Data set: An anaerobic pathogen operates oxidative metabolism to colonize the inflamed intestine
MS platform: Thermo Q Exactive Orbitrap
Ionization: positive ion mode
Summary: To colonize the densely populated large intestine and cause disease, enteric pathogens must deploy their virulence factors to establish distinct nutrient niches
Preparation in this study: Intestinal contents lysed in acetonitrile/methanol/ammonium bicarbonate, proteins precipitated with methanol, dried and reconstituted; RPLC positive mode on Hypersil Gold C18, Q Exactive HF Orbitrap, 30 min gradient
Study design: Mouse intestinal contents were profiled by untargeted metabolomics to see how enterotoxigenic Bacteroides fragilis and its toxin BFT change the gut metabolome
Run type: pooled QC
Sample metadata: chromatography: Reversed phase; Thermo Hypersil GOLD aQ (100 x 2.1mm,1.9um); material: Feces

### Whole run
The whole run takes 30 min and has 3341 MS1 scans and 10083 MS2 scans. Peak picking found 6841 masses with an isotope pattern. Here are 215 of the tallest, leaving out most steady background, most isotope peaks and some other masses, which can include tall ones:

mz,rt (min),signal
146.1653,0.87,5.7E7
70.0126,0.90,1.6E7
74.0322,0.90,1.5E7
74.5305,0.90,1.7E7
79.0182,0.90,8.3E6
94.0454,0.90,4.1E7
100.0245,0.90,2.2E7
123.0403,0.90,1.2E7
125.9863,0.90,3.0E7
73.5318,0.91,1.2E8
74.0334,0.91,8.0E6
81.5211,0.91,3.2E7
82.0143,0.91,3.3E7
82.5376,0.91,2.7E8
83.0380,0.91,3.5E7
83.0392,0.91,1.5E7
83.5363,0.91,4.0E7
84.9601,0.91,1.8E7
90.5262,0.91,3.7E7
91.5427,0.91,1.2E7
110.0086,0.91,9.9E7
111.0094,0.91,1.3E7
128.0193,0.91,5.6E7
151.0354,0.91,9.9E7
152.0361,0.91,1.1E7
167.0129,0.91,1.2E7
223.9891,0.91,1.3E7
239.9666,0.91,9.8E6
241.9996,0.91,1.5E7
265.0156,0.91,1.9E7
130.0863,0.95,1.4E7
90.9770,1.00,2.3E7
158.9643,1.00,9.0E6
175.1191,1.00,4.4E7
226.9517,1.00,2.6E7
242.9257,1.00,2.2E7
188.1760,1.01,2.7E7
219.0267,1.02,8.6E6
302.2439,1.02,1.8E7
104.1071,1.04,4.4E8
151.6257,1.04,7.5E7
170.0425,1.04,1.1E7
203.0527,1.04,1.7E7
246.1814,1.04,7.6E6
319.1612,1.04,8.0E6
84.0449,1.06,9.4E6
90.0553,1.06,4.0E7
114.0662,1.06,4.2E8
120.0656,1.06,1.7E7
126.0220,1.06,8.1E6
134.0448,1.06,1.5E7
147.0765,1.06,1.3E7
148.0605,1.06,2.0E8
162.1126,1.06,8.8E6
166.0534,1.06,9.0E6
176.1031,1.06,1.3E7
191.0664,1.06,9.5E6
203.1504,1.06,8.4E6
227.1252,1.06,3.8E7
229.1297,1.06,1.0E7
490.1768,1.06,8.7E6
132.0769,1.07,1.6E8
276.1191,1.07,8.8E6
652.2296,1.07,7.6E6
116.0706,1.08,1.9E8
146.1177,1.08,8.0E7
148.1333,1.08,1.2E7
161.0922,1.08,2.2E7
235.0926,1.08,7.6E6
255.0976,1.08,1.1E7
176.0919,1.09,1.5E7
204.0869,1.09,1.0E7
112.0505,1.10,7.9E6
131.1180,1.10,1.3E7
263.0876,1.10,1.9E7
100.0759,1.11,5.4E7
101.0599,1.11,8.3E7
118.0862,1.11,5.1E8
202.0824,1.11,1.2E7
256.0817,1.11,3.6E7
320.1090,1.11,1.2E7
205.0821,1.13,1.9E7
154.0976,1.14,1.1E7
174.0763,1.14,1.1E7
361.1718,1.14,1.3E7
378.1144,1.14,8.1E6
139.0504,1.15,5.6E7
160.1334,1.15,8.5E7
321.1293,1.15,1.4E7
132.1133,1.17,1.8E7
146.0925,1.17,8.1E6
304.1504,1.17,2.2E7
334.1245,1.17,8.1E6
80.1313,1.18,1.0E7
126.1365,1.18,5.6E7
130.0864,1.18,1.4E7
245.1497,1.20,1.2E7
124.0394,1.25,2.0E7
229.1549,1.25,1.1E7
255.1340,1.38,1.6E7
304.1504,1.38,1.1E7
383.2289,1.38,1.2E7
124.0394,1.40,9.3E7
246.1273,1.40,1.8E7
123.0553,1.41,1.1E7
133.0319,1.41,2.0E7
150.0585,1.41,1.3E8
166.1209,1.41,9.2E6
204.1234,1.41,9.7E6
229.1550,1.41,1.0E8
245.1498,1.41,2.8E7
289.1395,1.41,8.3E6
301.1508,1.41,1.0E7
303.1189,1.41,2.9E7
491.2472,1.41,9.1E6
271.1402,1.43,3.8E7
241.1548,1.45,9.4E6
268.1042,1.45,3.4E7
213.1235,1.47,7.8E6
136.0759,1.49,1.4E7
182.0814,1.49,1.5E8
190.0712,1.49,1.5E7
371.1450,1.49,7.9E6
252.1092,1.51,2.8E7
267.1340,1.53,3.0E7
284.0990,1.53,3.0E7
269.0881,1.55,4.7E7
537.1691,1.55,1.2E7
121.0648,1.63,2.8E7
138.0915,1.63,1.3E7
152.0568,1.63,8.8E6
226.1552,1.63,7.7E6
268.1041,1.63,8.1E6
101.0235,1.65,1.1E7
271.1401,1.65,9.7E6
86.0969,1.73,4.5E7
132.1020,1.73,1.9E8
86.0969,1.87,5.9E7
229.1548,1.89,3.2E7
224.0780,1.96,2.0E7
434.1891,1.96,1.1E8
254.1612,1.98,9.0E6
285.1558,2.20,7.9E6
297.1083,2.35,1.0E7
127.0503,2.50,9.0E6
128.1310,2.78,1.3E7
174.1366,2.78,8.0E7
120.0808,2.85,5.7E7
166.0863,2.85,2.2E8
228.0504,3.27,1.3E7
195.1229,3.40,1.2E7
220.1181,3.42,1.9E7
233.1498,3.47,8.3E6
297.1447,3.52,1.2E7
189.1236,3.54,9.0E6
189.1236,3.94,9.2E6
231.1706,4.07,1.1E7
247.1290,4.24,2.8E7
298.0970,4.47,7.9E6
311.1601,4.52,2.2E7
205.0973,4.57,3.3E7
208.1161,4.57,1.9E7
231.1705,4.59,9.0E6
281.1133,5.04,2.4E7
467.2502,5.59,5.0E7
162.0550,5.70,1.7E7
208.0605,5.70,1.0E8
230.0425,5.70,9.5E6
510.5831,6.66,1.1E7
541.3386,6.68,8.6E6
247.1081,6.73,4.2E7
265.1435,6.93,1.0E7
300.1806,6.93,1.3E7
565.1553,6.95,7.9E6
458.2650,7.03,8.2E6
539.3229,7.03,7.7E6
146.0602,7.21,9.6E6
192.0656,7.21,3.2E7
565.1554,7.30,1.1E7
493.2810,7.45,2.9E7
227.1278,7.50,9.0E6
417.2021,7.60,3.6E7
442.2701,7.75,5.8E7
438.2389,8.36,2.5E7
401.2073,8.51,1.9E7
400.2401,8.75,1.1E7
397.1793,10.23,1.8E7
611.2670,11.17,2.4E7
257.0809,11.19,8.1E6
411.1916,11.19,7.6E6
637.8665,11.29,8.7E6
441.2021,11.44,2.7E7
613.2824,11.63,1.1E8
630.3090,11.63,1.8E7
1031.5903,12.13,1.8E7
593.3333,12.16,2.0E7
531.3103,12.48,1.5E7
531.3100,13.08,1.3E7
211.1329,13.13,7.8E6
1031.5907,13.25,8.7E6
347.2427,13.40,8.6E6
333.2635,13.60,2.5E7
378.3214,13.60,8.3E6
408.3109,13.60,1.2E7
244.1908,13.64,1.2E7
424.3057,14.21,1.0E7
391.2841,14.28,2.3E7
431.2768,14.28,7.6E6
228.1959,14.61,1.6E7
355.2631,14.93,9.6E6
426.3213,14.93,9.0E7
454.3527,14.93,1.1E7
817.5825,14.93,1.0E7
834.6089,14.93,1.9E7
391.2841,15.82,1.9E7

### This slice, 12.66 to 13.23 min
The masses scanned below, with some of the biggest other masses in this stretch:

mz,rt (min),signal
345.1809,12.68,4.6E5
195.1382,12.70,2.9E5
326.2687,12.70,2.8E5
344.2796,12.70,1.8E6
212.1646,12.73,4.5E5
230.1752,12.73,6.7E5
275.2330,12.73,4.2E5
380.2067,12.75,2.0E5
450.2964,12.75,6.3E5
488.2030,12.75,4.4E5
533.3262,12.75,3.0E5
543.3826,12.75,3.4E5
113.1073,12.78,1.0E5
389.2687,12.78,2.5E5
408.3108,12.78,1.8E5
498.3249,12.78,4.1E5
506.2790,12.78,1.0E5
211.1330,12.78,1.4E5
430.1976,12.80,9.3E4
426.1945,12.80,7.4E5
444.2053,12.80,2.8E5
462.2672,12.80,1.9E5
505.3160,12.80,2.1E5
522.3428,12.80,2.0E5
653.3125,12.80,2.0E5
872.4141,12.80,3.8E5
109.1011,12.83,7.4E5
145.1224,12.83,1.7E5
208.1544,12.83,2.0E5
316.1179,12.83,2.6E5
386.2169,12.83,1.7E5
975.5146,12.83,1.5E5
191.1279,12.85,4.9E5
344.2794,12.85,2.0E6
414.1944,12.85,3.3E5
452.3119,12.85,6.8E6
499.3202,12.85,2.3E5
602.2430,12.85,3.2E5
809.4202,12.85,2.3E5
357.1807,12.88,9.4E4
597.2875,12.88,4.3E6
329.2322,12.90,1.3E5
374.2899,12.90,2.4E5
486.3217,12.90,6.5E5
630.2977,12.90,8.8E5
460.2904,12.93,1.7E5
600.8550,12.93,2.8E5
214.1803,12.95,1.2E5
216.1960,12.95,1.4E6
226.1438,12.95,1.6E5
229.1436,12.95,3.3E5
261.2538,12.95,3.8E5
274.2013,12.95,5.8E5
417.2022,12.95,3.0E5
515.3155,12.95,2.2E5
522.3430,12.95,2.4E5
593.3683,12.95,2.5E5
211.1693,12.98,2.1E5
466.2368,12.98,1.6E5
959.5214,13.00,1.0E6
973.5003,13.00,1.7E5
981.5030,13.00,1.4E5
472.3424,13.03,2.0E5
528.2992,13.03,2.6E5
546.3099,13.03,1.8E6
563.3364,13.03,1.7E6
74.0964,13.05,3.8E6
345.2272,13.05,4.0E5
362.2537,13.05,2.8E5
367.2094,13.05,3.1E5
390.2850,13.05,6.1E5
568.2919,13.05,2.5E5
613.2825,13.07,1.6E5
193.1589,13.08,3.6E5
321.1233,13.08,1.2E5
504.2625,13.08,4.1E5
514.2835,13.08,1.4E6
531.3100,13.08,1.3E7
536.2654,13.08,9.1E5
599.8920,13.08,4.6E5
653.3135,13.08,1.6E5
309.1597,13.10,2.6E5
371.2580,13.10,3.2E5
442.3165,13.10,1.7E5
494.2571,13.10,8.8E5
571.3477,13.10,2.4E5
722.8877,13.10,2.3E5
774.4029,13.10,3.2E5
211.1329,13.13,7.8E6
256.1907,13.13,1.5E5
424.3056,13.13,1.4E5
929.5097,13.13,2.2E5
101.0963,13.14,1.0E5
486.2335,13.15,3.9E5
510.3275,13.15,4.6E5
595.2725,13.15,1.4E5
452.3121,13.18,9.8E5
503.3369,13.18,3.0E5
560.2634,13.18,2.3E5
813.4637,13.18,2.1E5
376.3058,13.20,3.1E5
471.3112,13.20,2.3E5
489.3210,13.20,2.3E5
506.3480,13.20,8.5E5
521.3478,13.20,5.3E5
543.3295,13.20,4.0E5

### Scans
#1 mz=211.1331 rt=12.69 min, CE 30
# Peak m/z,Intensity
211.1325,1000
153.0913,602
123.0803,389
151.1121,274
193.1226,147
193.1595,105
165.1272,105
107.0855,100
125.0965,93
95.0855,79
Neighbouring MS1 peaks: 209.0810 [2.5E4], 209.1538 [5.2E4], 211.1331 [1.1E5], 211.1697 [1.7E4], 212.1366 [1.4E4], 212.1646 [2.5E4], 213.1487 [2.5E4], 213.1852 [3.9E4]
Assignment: Peaks explained: 193.1226 C12H17O2+, 153.0913 C9H13O2+, 151.1121 C10H15O+, 123.0803 C8H11O+. C12H19O3+; most likely C12H18O3 as [M+H]+. No structure assigned. Estimated probability 0.79.

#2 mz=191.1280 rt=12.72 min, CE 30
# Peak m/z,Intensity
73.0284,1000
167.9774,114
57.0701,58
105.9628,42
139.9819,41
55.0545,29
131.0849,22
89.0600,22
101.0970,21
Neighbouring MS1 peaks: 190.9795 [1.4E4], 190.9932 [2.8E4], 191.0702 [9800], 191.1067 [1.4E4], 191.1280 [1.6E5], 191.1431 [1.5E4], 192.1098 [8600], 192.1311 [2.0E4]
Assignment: Assigned ions: 73.0284 C3H5O2+, 57.0701 C4H9+. C9H19O4+; most likely C9H18O4 as [M+H]+. No structure assigned. Estimated probability 0.93.
Candidates for C9H18O4 [M+H]+, with the chance of each:
- 2-(2-butoxyethoxy)ethyl formate, CCCCOCCOCCOC=O, p=26%
- none of these, p=74%

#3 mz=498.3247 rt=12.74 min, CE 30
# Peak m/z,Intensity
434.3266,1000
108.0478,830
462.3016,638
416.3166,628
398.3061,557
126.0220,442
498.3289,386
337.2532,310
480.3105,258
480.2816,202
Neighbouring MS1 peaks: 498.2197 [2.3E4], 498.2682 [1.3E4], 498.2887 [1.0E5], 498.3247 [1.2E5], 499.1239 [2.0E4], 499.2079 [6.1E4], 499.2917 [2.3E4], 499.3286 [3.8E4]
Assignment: Fragment formulas: 434.3266 C26H44NO4+, 416.3166 C26H42NO3+, 398.3061 C26H40NO2+, 108.0478 C3H10NOS+. C27H48NO5S+; most likely C27H47NO5S as [M+H]+. No structure assigned. Estimated probability 0.94.
Candidates for C27H47NO5S [M+H]+, with the chance of each:
- CC(CCC(=O)NCCS(C)=O)C1CCC2C3C(O)CC4CC(O)CCC4(C)C3CC(O)C12C, p=19%
- CC(CCC(=O)NCCS(C)=O)C1CCC2C3C(O)C(O)C4CC(O)CCC4(C)C3CCC12C (in silico), p=11%
- none of these, p=70%

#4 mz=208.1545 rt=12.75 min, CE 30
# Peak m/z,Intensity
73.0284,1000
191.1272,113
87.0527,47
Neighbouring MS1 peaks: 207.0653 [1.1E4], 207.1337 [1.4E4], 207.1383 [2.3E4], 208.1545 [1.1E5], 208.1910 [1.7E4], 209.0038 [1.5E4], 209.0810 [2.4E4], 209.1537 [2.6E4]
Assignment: Comes out with scan 2, and together they fit one molecule, C9H18O4, as [M+H]+ there and [M+NH4]+ here. The ion is then C9H22NO4+.

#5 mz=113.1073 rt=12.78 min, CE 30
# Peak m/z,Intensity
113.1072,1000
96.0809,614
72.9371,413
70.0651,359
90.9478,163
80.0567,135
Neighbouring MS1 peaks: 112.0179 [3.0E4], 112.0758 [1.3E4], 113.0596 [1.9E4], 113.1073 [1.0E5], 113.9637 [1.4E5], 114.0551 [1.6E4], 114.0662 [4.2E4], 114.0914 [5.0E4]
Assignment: Peaks explained: 96.0809 C6H10N+, 70.0651 C4H8N+. Ion formula C6H13N2+; adduct and structure open. Estimated probability 0.97.

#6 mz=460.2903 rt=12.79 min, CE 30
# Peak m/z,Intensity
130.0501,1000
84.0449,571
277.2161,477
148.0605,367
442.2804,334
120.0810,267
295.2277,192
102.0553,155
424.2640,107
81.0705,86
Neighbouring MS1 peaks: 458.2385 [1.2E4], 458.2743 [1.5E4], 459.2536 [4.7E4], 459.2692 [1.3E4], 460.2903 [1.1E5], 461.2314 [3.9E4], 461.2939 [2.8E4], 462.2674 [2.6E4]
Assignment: Losses from the precursor: H2O to 442.2804. Peaks explained: 442.2804 C23H40NO7+, 277.2161 C18H29O2+, 148.0605 C5H10NO4+, 130.0501 C5H8NO3+, 120.0810 C8H10N+, 84.0449 C4H6NO+. C23H42NO8+; most likely C23H41NO8 as [M+H]+. No structure assigned. Estimated probability 0.88.
Candidates for C23H41NO8 [M+H]+, with the chance of each:
- O=C(O)CCCCCCCC(O)CCCCCCCCC(=O)NC(CCC(=O)O)C(=O)O (in silico), p=13%
- CCCCCCCCC1OOC(CCCCCCCC(=O)NC(CCC(=O)O)C(=O)O)O1 (in silico), p=3%
- none of these, p=84%

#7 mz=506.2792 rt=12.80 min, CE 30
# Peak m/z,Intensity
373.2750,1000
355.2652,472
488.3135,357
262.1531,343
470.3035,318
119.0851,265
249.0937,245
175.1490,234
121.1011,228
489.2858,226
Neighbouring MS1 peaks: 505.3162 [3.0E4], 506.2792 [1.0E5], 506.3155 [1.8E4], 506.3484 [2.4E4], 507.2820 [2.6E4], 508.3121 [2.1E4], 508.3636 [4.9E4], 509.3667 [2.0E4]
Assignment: Losses from the precursor: HCl to 470.3035. Small ions: 121.1011 C9H13+. No confident formula. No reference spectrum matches.

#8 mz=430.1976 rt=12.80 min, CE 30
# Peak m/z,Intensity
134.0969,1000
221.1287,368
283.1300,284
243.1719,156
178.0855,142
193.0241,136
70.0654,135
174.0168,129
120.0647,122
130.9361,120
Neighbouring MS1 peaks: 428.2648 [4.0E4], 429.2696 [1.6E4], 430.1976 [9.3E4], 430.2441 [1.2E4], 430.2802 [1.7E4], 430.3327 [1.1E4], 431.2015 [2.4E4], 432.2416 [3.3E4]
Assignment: Fragment formulas: 221.1287 C12H17N2O2+, 134.0969 C9H12N+. Ion formula probably C22H28N3O6+. Estimated probability 0.51.

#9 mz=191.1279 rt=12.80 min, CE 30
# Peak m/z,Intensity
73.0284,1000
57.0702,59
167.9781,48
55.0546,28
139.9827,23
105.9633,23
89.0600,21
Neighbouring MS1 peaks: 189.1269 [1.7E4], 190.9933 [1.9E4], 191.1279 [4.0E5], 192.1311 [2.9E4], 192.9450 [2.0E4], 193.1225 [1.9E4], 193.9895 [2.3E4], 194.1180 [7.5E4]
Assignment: Fragments: 73.0284 C3H5O2+, 57.0702 C4H9+. C9H19O4+; most likely C9H18O4 as [M+H]+. No structure assigned. Estimated probability 0.95. Class: Carboxylic acids and derivatives.
Candidates for C9H18O4 [M+H]+, with the chance of each:
- 2-(2-butoxyethoxy)ethyl formate, CCCCOCCOCCOC=O, p=26%
- none of these, p=74%

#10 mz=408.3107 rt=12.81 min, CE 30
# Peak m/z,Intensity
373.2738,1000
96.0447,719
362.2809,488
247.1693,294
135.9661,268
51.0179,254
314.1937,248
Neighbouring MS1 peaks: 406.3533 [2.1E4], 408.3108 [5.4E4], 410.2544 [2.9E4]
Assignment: Assigned ions: 373.2738 C24H37O3+, 247.1693 C16H23O2+, 96.0447 C5H6NO+. Ion formula C24H42NO4+; adduct and structure open. Estimated probability 0.95.

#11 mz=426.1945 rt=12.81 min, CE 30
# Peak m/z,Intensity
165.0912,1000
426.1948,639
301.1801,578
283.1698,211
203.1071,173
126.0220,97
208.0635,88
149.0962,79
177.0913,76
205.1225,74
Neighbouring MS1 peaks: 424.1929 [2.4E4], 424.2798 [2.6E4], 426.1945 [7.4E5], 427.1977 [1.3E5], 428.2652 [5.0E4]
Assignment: Fragment formulas: 301.1801 C19H25O3+, 283.1698 C19H23O2+, 165.0912 C10H13O2+. Ion formula C21H32NO6S+; adduct and structure open. Estimated probability 0.90.

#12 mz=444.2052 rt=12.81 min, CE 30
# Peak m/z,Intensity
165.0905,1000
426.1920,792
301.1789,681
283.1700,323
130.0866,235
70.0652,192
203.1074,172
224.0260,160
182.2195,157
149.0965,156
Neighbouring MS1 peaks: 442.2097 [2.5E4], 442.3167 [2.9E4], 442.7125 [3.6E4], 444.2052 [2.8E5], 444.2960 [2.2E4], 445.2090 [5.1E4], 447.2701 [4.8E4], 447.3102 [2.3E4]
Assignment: Ion formula probably C21H34NO7S+. This ion alone may not settle the call.

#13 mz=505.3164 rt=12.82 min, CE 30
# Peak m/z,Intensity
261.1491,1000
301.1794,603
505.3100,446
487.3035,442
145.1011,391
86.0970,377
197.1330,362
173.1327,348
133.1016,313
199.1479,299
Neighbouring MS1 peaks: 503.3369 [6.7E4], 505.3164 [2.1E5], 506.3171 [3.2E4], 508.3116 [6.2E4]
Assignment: Small ions: 173.1327 C13H17+, 145.1011 C11H13+, 133.1016 C10H13+, 86.0970 C5H12N+. No confident formula. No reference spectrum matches.

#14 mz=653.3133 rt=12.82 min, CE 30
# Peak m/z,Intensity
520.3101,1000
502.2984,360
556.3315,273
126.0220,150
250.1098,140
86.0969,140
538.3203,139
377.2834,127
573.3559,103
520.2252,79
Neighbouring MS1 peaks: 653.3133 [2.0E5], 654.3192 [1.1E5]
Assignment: Losses from the precursor: SO3 to 573.3559. Small ions: 86.0969 C5H12N+. No confident formula. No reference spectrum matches.

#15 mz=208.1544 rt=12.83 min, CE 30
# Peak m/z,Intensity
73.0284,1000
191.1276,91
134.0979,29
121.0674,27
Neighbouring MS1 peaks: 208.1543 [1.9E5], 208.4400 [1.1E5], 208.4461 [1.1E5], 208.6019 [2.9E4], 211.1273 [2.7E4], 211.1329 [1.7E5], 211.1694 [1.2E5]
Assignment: Appears at about the same time as scan 2, and together they fit one molecule, C9H18O4, as [M+H]+ there and [M+NH4]+ here. So this ion is probably C9H22NO4+.

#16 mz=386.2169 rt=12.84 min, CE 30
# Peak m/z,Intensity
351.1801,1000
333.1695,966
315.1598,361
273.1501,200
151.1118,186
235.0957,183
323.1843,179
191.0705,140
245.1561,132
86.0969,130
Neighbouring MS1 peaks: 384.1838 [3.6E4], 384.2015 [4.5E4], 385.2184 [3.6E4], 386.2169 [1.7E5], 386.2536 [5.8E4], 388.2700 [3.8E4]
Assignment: Losses from the precursor: H2O + NH3 to 351.1801. Fragment formulas: 351.1801 C19H27O6+, 333.1695 C19H25O5+, 315.1598 C19H23O4+, 191.0705 C11H11O3+, 151.1118 C10H15O+. Ion formula probably C19H32NO7+. Estimated probability 0.74.
Candidates for C19H28O7 [M+NH4]+, with the chance of each:
- COc1cc(O)c2c(c1)CCCC(O)C(O)C(O)CCCC(C)OC2=O, p=14%
- Longilactone, delta-4(18)-Isomer, 2alpha-alcoho, C=C1CC(O)C(O)C2(C)C1C(O)C1OC(=O)C3C(C)C(O)C(O)C2C13C, p=4%
- none of these, p=82%

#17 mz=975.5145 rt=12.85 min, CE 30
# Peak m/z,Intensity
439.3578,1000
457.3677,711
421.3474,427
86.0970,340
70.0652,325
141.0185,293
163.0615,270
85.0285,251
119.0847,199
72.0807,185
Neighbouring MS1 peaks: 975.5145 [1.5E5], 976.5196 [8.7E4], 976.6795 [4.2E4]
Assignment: Small ions: 141.0185 C6H5O4+, 86.0970 C5H12N+, 85.0285 C4H5O2+, 72.0807 C4H10N+, 70.0652 C4H8N+. No confident formula. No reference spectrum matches.

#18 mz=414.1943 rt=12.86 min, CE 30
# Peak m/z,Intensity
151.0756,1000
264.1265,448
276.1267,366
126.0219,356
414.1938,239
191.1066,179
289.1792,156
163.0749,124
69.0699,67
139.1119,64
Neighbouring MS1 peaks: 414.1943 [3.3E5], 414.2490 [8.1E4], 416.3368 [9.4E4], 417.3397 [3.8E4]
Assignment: Peaks explained: 276.1267 C12H22NO4S+, 264.1265 C11H22NO4S+, 151.0756 C9H11O2+, 126.0219 C2H8NO3S+. C20H32NO6S+; most likely C20H31NO6S as [M+H]+. No structure assigned. Estimated probability 0.97.
Candidates for C20H31NO6S [M+H]+, with the chance of each:
- Cc1c(O)cc2c(c1C)OC(C)(CCCC(C)C(=O)NCCS(=O)(=O)O)CC2 (in silico), p=21%
- none of these, p=79%

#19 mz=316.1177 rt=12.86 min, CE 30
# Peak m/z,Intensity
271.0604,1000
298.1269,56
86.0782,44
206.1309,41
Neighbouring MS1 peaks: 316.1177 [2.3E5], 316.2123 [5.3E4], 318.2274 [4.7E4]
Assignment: Losses from the precursor: C2H7N to 271.0604. Ion formula probably C17H18NO5+. Estimated probability 0.52.

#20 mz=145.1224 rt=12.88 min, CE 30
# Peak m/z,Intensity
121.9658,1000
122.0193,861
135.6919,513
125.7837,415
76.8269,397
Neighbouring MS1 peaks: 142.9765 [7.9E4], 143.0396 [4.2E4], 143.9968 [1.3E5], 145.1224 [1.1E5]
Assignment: Ion formula probably C8H17O2+. Some main peaks are unassigned, so the spectrum may be mixed.

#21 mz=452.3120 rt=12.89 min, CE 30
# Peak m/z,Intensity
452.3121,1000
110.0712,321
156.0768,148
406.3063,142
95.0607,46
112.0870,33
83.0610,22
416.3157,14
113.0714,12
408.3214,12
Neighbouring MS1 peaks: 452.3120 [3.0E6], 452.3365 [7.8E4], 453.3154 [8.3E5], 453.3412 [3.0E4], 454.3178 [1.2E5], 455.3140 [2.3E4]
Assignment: Peaks explained: 406.3063 C23H40N3O3+, 156.0768 C6H10N3O2+, 110.0712 C5H8N3+, 95.0607 C5H7N2+. C24H42N3O5+; most likely C24H41N3O5 as [M+H]+. No structure assigned. Estimated probability 0.90.
Candidates for C24H41N3O5 [M+H]+, with the chance of each:
- O=C(O)CCCCCCCCCCCCCCCCC(=O)NC(Cc1cnc[nH]1)C(=O)O (in silico), p=9%
- O=C(CCCCCCCC1OC1CCCCCCCCO)NC(Cc1cnc[nH]1)C(=O)O (in silico), p=5%
- none of these, p=86%

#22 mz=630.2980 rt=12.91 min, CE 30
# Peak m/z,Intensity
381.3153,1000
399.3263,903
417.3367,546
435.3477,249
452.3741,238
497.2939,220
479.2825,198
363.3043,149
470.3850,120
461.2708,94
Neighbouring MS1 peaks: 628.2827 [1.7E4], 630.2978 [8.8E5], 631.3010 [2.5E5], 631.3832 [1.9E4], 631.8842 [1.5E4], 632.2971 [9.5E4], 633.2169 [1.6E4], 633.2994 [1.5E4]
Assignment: No confident formula. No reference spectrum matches.

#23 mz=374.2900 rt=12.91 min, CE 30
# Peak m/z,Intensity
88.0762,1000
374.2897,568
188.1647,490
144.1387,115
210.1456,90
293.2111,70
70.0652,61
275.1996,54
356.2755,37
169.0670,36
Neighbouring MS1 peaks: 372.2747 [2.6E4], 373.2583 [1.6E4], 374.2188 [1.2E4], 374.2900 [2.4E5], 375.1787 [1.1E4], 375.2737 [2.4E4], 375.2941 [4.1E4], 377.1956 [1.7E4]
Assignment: Peaks explained: 188.1647 C10H22NO2+, 144.1387 C8H18NO+, 88.0762 C4H10NO+. C20H40NO5+; most likely C20H39NO5 as [M+H]+. No structure assigned. Estimated probability 0.81.

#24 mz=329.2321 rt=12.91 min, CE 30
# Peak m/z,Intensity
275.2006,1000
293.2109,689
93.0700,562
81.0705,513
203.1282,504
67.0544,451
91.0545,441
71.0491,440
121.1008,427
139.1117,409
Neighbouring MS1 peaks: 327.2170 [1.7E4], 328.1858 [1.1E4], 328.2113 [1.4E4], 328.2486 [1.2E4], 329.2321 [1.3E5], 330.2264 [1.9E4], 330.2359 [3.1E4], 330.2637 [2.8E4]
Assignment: Fragments: 293.2109 C18H29O3+, 275.2006 C18H27O2+, 93.0700 C7H9+. Ion formula C18H33O5+; adduct and structure open. Estimated probability 1.00.

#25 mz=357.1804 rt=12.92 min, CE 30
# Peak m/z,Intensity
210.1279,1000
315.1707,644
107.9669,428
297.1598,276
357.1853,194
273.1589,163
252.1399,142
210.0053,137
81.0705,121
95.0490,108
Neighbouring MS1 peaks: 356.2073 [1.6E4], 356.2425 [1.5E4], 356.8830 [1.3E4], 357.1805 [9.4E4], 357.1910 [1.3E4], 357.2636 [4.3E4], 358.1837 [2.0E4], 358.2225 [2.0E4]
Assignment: Losses from the precursor: C2H2O to 315.1707, C2H4O2 to 297.1598. Small ions: 95.0490 C6H7O+. No confident formula. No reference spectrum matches.

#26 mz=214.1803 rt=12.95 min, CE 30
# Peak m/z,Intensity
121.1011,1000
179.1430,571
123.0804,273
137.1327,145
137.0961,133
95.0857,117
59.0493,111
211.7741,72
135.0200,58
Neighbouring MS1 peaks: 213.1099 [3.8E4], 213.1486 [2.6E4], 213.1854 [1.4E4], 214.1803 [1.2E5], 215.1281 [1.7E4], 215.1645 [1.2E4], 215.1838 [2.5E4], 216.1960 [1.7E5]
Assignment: Ion formula C12H24NO2+; adduct and structure open. Estimated probability 1.00.

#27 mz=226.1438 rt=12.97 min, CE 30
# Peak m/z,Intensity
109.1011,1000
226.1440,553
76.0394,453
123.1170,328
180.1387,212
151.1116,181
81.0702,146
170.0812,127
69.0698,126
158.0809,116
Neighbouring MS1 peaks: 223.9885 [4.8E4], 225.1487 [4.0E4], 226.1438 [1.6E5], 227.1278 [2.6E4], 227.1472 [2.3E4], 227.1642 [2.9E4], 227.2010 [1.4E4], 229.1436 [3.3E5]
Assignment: Peaks explained: 123.1170 C9H15+, 109.1011 C8H13+, 76.0394 C2H6NO2+. Ion formula C12H20NO3+; adduct and structure open. Estimated probability 1.00.

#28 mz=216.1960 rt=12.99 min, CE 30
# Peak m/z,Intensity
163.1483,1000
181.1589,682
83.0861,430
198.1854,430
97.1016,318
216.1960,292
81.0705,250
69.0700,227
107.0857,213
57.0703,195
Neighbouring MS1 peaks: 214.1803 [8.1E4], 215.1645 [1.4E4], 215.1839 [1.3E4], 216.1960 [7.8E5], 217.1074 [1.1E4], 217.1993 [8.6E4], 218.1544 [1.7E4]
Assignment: Peaks explained: 198.1854 C12H24NO+, 181.1589 C12H21O+, 163.1483 C12H19+, 83.0861 C6H11+. Ion formula C12H26NO2+; adduct and structure open. Estimated probability 1.00.

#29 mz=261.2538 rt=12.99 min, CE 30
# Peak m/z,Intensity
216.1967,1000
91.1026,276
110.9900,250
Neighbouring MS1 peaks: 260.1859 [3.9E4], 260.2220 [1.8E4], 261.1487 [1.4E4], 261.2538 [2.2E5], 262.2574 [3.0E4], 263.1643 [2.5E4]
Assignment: Losses from the precursor: C2H7N to 216.1967. Ion formula probably C14H33N2O2+. Estimated probability 0.62.

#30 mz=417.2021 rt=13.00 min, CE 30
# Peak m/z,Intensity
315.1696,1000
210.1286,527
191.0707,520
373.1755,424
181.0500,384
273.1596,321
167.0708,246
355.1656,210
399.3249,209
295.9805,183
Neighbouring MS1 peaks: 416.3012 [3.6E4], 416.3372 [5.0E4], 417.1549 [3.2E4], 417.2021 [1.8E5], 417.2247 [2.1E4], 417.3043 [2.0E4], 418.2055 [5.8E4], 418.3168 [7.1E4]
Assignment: Ion formula probably C22H29N2O6+. A better scan would help confirm this. Estimated probability 0.74.

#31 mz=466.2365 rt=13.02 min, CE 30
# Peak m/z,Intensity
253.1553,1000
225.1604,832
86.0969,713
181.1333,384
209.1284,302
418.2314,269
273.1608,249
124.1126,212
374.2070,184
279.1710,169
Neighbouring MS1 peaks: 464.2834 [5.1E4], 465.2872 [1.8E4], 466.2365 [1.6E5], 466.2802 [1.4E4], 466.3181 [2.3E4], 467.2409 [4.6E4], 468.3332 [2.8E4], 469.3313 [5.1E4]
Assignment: Small ions: 124.1126 C8H14N+, 86.0969 C5H12N+. No confident formula. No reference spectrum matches.

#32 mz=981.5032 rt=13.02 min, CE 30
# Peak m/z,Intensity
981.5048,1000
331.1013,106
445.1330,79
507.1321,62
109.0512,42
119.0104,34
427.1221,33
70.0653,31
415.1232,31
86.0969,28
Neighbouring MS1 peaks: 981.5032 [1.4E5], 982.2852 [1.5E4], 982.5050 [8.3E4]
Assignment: Small ions: 109.0512 C4H5N4+, 86.0969 C5H12N+, 70.0653 C4H8N+. No confident formula. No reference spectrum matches.

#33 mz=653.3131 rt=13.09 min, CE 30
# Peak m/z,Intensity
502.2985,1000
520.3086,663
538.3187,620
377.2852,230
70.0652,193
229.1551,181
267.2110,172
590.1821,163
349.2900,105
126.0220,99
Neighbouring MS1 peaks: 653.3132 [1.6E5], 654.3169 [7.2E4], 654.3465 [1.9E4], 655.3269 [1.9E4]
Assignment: Small ions: 70.0652 C4H8N+. No confident formula. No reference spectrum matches.

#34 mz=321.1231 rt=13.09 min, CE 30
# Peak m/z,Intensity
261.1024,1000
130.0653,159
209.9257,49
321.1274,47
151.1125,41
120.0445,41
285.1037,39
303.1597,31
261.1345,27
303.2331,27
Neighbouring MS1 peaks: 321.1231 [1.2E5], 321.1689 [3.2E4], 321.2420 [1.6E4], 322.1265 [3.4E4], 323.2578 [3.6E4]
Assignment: Losses from the precursor: C2H4O2 to 261.1024. Peaks explained: 261.1024 C17H13N2O+, 130.0653 C9H8N+, 120.0445 C7H6NO+. C19H17N2O3+; most likely C19H16N2O3 as [M+H]+. No structure assigned. Estimated probability 0.90.
Candidates for C19H16N2O3 [M+H]+, with the chance of each:
- CC(=O)CC1(O)c2cc(C)ccc2-n2c1nc1ccccc1c2=O, p=28%
- none of these, p=72%

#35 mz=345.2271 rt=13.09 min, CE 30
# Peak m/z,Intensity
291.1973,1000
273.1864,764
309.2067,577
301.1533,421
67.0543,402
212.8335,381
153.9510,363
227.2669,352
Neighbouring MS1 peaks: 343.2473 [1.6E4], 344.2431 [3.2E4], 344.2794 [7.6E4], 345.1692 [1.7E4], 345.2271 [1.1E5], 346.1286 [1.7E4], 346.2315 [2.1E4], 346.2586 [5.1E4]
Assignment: Losses from the precursor: 2 H2O to 309.2067. Fragments: 309.2067 C18H29O4+, 67.0543 C5H7+. Ion formula C18H33O6+; adduct and structure open.

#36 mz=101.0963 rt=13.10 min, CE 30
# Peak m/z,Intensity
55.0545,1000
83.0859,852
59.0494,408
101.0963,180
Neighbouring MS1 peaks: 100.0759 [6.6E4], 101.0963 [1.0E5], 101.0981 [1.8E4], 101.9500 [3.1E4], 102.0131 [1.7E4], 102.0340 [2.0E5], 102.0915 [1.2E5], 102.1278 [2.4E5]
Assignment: Losses from the precursor: H2O to 83.0859, C3H6 to 59.0494, C2H6O to 55.0545. Fragments: 83.0859 C6H11+, 55.0545 C4H7+. C6H13O+; most likely C6H12O as [M+H]+. No structure assigned. Estimated probability 0.74.

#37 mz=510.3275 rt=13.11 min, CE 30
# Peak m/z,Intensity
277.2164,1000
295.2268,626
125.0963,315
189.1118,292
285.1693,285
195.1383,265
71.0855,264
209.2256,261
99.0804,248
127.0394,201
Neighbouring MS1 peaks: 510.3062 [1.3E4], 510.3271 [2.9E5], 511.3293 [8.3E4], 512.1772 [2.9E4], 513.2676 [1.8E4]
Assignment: C24H48NO10+; most likely C24H44O10 as [M+NH4]+. No structure assigned. Estimated probability 0.84.

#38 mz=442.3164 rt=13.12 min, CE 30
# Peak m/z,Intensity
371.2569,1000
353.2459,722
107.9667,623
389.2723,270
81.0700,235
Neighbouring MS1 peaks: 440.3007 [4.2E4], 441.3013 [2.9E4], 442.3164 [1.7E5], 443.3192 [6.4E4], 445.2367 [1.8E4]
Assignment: Ion formula probably C24H44NO6+. This ion alone may not settle the call.

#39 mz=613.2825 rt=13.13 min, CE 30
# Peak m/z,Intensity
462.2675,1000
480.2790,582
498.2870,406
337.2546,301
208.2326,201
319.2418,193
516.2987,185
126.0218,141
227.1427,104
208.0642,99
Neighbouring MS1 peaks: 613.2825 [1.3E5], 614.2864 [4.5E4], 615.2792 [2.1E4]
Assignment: Fragment formulas: 516.2987 C26H46NO7S+, 126.0218 C2H8NO3S+. Ion formula C26H49N2O10S2+; adduct and structure open.

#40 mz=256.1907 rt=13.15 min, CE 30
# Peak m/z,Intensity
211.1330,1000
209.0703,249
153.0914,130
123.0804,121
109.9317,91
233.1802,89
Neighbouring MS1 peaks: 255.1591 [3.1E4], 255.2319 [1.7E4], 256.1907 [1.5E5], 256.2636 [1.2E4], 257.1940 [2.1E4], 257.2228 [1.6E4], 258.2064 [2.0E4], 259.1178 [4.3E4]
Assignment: Losses from the precursor: C2H7N to 211.1330. Ion formula probably C14H26NO3+. Estimated probability 0.74.

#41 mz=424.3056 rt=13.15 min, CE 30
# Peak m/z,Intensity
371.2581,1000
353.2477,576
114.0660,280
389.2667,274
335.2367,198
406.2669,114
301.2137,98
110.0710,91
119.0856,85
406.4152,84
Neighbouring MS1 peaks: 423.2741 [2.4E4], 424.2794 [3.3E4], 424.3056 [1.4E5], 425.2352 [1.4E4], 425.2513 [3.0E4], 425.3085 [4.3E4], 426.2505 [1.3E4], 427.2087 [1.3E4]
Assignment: Tentatively 7-Ketodeoxycholic acid, CC(CCC(=O)O)C1CCC2C3C(=O)CC4CC(O)CCC4(C)C3CC(O)C12C (C24H38O5, [M+NH4]+). Estimated probability 0.52. Class: Steroids and steroid derivatives. A better scan would help confirm this.
Candidates for C24H38O5 [M+NH4]+, with the chance of each:
- 7-Ketodeoxycholic acid, CC(CCC(=O)O)C1CCC2C3C(=O)CC4CC(O)CCC4(C)C3CC(O)C12C, p=52%
- CC(CCC(=O)O)C1CCC2C3C(O)CC4CC(O)CCC4(C)C3C(=O)CC12C, p=3%
- none of these, p=45%

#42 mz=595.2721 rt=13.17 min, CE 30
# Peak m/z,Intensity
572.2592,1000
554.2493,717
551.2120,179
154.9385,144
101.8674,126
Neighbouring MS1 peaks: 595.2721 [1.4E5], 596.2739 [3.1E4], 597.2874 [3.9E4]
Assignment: Ion formula probably C26H47N2O9S2+. This ion alone may not settle the call. Some main peaks are unassigned, so the spectrum may be mixed.

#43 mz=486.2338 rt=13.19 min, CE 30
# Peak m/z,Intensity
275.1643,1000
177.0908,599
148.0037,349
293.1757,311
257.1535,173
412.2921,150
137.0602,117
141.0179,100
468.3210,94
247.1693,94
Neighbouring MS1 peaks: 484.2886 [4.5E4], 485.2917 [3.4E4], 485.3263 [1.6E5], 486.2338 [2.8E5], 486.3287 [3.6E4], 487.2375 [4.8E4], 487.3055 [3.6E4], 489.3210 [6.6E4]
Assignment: Ion formula C23H36NO10+; adduct and structure open. A better scan would help confirm this. Estimated probability 0.97.

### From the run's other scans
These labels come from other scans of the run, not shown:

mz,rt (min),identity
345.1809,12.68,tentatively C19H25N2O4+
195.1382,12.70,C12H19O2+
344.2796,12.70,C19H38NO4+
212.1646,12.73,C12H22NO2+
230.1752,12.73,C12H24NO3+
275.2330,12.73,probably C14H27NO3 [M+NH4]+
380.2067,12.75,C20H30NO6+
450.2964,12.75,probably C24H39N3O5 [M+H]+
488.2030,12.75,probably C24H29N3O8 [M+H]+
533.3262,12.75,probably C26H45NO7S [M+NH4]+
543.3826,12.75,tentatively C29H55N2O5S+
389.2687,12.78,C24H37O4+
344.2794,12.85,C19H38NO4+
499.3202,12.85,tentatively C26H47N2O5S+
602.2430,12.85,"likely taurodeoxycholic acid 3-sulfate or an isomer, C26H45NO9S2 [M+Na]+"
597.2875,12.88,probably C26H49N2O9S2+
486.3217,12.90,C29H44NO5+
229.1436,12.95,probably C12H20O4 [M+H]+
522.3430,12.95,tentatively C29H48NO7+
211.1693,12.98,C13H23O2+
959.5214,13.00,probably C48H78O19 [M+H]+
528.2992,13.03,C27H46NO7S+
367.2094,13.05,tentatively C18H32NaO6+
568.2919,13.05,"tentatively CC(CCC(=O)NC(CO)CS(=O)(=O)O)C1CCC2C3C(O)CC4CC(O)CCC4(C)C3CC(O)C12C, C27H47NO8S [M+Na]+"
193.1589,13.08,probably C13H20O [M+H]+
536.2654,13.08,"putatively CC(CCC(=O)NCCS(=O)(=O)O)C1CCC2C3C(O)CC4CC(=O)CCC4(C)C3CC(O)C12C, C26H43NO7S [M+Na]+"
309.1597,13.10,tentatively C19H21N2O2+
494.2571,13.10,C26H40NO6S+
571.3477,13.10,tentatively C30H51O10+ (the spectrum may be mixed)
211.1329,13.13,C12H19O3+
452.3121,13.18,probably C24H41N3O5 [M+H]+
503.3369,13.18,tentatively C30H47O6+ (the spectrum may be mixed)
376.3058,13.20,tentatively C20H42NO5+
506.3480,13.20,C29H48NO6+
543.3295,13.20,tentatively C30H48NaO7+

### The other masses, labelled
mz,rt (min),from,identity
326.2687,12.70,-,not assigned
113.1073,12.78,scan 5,C6H13N2+
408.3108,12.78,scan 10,C24H42NO4+
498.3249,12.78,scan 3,probably C27H47NO5S [M+H]+
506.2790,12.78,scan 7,not assigned
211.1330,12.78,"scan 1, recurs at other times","probably C12H18O3 [M+H]+ (perhaps background, or a peak's tail)"
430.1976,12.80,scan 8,tentatively C22H28N3O6+
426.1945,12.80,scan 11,C21H32NO6S+
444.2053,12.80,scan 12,tentatively C21H34NO7S+
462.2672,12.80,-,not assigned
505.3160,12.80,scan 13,not assigned
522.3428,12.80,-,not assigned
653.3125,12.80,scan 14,not assigned
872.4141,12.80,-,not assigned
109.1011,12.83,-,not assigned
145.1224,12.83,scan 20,tentatively C8H17O2+ (the spectrum may be mixed)
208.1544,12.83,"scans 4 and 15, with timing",probably [M+NH4]+ of the molecule that gives 191.1279 (C9H18O4)
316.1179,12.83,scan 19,tentatively C17H18NO5+
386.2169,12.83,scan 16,tentatively C19H32NO7+
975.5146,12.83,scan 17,not assigned
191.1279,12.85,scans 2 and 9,probably C9H18O4 [M+H]+
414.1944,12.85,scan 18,probably C20H31NO6S [M+H]+
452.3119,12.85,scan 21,probably C24H41N3O5 [M+H]+
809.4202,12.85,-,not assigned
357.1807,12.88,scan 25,not assigned
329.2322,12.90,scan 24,C18H33O5+
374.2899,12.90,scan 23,probably C20H39NO5 [M+H]+
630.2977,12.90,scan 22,not assigned
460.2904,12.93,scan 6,probably C23H41NO8 [M+H]+
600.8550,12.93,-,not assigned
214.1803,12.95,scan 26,C12H24NO2+
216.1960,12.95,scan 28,C12H26NO2+
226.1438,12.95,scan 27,C12H20NO3+
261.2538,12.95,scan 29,tentatively C14H33N2O2+
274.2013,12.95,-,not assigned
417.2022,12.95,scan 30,tentatively C22H29N2O6+
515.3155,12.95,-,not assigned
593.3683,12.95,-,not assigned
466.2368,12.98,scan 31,not assigned
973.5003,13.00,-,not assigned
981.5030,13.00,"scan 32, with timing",probably [M+Na]+ of the molecule that gives 959.5214 (C48H78O19)
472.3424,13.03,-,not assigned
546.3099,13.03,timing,probably [M+H]+ of the molecule that gives 568.2919 (C27H47NO8S)
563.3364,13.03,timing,probably [M+NH4]+ of the molecule that gives 568.2919 (C27H47NO8S)
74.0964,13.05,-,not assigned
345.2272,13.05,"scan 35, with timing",probably [M+H]+ of the molecule that gives 367.2094 (tentatively C18H32O6)
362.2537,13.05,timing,probably [M+NH4]+ of the molecule that gives 367.2094 (tentatively C18H32O6)
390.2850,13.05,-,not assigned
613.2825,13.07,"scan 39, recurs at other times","probably C26H49N2O10S2+ (perhaps background, or a peak's tail)"
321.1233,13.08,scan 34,probably C19H16N2O3 [M+H]+
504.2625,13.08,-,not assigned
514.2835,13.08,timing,probably [M+H]+ of the molecule that gives 536.2654 (C26H43NO7S)
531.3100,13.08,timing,probably [M+NH4]+ of the molecule that gives 536.2654 (C26H43NO7S)
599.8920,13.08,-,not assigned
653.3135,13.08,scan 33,not assigned
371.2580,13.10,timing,probably [M+H-2H2O]+ of the molecule that gives 424.3056 (tentatively 7-Ketodeoxycholic acid)
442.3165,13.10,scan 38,tentatively C24H44NO6+
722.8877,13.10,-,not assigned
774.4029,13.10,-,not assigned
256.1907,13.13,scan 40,tentatively C14H26NO3+
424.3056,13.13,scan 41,"tentatively 7-Ketodeoxycholic acid, C24H38O5 [M+NH4]+"
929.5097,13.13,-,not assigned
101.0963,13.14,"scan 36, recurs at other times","probably C6H12O [M+H]+ (perhaps background, or a peak's tail)"
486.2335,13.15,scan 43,probably C23H36NO10+
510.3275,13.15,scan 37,probably C24H44O10 [M+NH4]+
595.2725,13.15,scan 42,tentatively C26H47N2O9S2+ (the spectrum may be mixed)
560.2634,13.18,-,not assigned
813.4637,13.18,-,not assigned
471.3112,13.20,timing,probably [M+H-H2O]+ of the molecule that gives 506.3480 (C29H44O6)
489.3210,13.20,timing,probably [M+H]+ of the molecule that gives 506.3480 (C29H44O6)
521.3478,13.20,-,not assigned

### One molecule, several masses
- At 12.85 min, 2 masses probably come from one molecule, C9H18O4: 191.1279 [M+H]+ and 208.1544 [M+NH4]+.
- At 13.00 min, 2 masses probably come from one molecule, C48H78O19: 959.5214 [M+H]+ and 981.5030 [M+Na]+.
- At 13.05 min, 3 masses probably come from one molecule, tentatively CC(CCC(=O)NC(CO)CS(=O)(=O)O)C1CCC2C3C(O)CC4CC(O)CCC4(C)C3CC(O)C12C (C27H47NO8S): 568.2919 [M+Na]+, 546.3099 [M+H]+ and 563.3364 [M+NH4]+.
- At 13.05 min, 3 masses probably come from one molecule, C18H32O6: 367.2094 [M+Na]+, 345.2272 [M+H]+ and 362.2537 [M+NH4]+.
- At 13.08 min, 3 masses probably come from one molecule, putatively CC(CCC(=O)NCCS(=O)(=O)O)C1CCC2C3C(O)CC4CC(=O)CCC4(C)C3CC(O)C12C (C26H43NO7S): 536.2654 [M+Na]+, 514.2835 [M+H]+ and 531.3100 [M+NH4]+.
- At 13.13 min, 2 masses probably come from one molecule, tentatively 7-Ketodeoxycholic acid (C24H38O5): 424.3056 [M+NH4]+ and 371.2580 [M+H-2H2O]+.
- At 13.20 min, 3 masses probably come from one molecule, C29H44O6: 506.3480 [M+NH4]+, 489.3210 [M+H]+ and 471.3112 [M+H-H2O]+.